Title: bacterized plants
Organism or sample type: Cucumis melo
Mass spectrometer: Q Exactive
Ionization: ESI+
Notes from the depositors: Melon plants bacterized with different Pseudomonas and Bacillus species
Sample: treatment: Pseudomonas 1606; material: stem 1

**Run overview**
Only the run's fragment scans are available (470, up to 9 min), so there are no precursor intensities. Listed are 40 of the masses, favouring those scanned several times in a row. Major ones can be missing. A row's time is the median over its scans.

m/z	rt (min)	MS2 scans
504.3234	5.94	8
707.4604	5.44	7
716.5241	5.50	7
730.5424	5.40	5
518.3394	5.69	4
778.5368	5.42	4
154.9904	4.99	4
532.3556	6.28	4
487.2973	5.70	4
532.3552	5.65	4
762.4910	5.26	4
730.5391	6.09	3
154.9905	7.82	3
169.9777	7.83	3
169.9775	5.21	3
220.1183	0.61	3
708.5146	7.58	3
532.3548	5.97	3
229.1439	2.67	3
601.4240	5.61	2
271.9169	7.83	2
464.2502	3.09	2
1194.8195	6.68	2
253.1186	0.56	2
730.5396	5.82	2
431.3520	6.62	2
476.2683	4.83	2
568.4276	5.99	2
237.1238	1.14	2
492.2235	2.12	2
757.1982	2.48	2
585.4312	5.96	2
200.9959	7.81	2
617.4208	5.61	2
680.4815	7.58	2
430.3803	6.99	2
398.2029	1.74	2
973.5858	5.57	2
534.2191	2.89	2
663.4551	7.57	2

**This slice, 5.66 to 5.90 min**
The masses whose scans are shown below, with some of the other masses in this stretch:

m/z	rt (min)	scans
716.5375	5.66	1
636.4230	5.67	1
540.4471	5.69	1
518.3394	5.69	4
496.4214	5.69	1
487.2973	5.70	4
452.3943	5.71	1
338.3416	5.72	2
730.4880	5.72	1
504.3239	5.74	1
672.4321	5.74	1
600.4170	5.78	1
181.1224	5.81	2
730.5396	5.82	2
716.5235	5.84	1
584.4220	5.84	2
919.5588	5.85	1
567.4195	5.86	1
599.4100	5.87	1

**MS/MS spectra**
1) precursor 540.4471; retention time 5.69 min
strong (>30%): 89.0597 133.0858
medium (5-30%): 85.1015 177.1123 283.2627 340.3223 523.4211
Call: [M+NH4]+ of C28H58O8; a weak lead is CCCCCCCCCCCCCCOCCOCCOCCOCCOCCOCCOCCO or something close to it. Confidence 0.54.
Peak formulas, by exact mass: 85.1015 = C6H13+ | 283.2627 = C18H35O2+ | 523.4211 = C28H59O8+ (loss of NH3)

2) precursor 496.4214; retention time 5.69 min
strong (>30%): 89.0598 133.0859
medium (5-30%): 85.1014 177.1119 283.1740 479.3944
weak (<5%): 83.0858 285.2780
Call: [M+NH4]+ of C26H54O7; a weak lead is 3,6,9,12,15,18-Hexaoxadotriacontan-1-ol, CCCCCCCCCCCCCCOCCOCCOCCOCCOCCOCCO or something close to it. Confidence 0.59.
Peak formulas, by exact mass: 83.0858 = C6H11+ | 85.1014 = C6H13+ | 479.3944 = C26H55O7+ (loss of NH3)

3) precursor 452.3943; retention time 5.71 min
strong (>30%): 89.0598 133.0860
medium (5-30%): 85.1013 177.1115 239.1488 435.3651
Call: [M+NH4]+ of C24H50O6; probably CCCCCCCCCCCCCCOCCOCCOCCOCCOCCO or a near isomer. Confidence 0.73. Likely class: Organooxygen compounds.
Peak formulas, by exact mass: 85.1013 = C6H13+ | 239.1488 = C10H23O6+

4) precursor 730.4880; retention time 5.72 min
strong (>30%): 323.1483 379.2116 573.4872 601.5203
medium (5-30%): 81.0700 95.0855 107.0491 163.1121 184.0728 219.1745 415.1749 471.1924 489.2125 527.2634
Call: Ion C42H68NO9+, likely [M+NH4]+ of C42H64O9; structure open. A better scan would help confirm this. Confidence 0.84.
Possible structures for C42H64O9 [M+NH4]+ (probability): CCC(=O)OCC(CO)(COC(=O)CCc1cc(C(C)(C)C)c(O)c(C(C)(C)C)c1)COC(=O)CCc1cc(C(C)(C)C)c(O)c(C(C)(C)C)c1 (in silico), p=0.09 | CC(C)(C)c1cc(CCC(=O)OCC(CO)(COCC2CO2)COC(=O)CCc2cc(C(C)(C)C)c(O)c(C(C)(C)C)c2)cc(C(C)(C)C)c1O (in silico), p=0.07 | not listed, p=0.84
Peak formulas, by exact mass: 81.0700 = C6H9+ | 95.0855 = C7H11+ | 107.0491 = C7H7O+ | 163.1121 = C11H15O+ | 219.1745 = C15H23O+ | 323.1483 = C17H23O6+ | 379.2116 = C21H31O6+ | 415.1749 = C23H27O7+ | 489.2125 = C26H33O9+ | 573.4872 = C37H65O4+

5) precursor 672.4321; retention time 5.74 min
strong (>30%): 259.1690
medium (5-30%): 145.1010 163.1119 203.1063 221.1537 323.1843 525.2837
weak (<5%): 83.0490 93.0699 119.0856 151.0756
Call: Candidate ion formulas, none certain: C35H62NO11+ 0.71. If right, neutral C35H58O11, [M+NH4]+. Assuming C35H62NO11+: fragments: 323.1843 C18H27O5+, 259.1690 C17H23O2+, 221.1537 C14H21O2+, 203.1063 C13H15O2+, 163.1119 C11H15O+, 151.0756 C9H11O2+, 145.1010 C11H13+, 119.0856 C9H11+, 93.0699 C7H9+, 83.0490 C5H7O+.

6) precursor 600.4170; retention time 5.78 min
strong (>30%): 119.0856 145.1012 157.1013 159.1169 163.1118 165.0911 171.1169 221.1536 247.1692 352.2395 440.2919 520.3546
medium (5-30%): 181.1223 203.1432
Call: Fragments with one fitting formula: 171.1169 C13H15+, 163.1118 C11H15O+, 159.1169 C12H15+, 157.1013 C12H13+, 145.1012 C11H13+, 119.0856 C9H11+. Candidate ion formulas, none certain: C36H59NO4P+ 0.13.

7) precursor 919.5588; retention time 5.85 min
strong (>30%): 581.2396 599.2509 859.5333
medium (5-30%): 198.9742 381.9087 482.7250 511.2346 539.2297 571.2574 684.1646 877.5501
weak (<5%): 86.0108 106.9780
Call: Tentative composition C55H75N4O8+. Confidence 0.63.
Peak formulas, by exact mass: 539.2297 = C31H31N4O5+ | 581.2396 = C33H33N4O6+ | 599.2509 = C33H35N4O7+ | 877.5501 = C53H73N4O7+ (loss of C2H2O)

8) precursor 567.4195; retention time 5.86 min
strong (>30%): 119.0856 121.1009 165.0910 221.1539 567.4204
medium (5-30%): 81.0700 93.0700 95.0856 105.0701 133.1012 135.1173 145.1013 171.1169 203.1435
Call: Ion C40H55O2+, likely [M+H]+ of C40H54O2; structure open. Confidence 0.80. Likely class: Prenol lipids.
Possible structures for C40H54O2 [M+H]+ (probability): Diatoxanthin, CC(C#CC1=C(C)CC(O)CC1(C)C)=CC=CC(C)=CC=CC=C(C)C=CC=C(C)C=CC1=C(C)CC(O)CC1(C)C, p=0.07 | CC(C#CC1=C(C)CCCC1(C)C)=CC=CC(C)=CC=CC=C(C)C=CC=C(C)C=CC12OC(CC1(C)C)CC2(C)O (in silico), p=0.03 | not listed, p=0.90
Peak formulas, by exact mass: 81.0700 = C6H9+ | 93.0700 = C7H9+ | 95.0856 = C7H11+ | 105.0701 = C8H9+ | 119.0856 = C9H11+ | 121.1009 = C9H13+ | 133.1012 = C10H13+ | 135.1173 = C10H15+ | 145.1013 = C11H13+ | 165.0910 = C10H13O2+ | 171.1169 = C13H15+ | 203.1435 = C14H19O+ | 221.1539 = C14H21O2+ | 567.4204 = C40H55O2+ precursor

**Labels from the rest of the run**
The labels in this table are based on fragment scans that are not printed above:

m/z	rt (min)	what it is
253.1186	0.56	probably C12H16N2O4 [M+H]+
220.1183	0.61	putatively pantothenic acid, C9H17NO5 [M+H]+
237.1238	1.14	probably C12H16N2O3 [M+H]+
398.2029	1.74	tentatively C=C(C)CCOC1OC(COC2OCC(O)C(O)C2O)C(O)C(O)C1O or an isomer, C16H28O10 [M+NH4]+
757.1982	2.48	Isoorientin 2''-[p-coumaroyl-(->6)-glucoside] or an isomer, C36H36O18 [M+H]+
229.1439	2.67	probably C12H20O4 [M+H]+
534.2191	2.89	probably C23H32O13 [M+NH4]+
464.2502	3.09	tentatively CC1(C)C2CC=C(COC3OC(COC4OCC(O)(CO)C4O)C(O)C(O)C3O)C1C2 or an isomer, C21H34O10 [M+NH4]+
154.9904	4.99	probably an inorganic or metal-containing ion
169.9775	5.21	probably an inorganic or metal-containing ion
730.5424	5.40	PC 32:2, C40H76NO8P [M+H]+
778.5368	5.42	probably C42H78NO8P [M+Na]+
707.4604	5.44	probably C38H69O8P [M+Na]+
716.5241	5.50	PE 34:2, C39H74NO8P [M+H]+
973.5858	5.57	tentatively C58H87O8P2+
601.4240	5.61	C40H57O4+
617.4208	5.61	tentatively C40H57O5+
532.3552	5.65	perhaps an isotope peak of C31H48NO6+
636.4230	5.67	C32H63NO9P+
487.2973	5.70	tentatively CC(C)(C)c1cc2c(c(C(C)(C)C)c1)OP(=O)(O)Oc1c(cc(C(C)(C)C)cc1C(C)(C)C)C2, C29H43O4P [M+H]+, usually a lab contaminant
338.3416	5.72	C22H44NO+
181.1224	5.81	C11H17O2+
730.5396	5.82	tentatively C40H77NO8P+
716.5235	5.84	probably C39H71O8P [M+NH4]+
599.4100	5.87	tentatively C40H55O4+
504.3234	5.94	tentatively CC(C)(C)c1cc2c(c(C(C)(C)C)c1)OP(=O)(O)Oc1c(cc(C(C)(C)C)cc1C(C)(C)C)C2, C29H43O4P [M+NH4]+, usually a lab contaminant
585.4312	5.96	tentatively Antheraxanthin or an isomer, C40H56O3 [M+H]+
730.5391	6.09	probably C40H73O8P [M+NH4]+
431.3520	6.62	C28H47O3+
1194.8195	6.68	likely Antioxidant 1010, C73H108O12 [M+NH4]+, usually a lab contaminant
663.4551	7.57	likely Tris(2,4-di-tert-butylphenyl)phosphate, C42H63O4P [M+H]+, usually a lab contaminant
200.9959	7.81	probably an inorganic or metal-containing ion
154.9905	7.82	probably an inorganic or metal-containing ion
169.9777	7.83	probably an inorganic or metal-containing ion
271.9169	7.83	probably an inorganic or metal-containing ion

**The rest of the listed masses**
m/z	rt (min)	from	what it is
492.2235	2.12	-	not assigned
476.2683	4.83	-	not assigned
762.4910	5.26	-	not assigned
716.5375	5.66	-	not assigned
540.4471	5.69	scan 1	tentatively CCCCCCCCCCCCCCOCCOCCOCCOCCOCCOCCOCCO or an isomer, C28H58O8 [M+NH4]+, usually a lab contaminant
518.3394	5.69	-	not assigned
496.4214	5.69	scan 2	tentatively 3,6,9,12,15,18-Hexaoxadotriacontan-1-ol or an isomer, C26H54O7 [M+NH4]+, usually a lab contaminant
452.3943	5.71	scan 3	likely CCCCCCCCCCCCCCOCCOCCOCCOCCOCCO or an isomer, C24H50O6 [M+NH4]+, usually a lab contaminant
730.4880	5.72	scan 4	probably C42H64O9 [M+NH4]+
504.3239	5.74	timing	probably [M+NH4]+ of the molecule that gives 487.2973 (C29H43O4P), usually a lab contaminant
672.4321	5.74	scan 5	not assigned
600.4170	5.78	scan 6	not assigned
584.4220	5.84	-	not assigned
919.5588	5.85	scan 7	tentatively C55H75N4O8+
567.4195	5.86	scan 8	probably C40H54O2 [M+H]+
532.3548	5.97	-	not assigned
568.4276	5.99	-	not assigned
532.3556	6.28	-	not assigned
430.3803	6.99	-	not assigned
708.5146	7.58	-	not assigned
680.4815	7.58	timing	probably [M+NH4]+ of the molecule that gives 663.4551 (likely Tris(2,4-di-tert-butylphenyl)phosphate), usually a lab contaminant

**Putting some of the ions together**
- At 5.70 min, 2 masses probably come from one molecule, tentatively CC(C)(C)c1cc2c(c(C(C)(C)C)c1)OP(=O)(O)Oc1c(cc(C(C)(C)C)cc1C(C)(C)C)C2 (C29H43O4P), usually a lab contaminant: 487.2973 [M+H]+ and 504.3239 [M+NH4]+.
- At 7.57 min, 2 masses probably come from one molecule, likely Tris(2,4-di-tert-butylphenyl)phosphate (C42H63O4P), usually a lab contaminant: 663.4551 [M+H]+ and 680.4815 [M+NH4]+.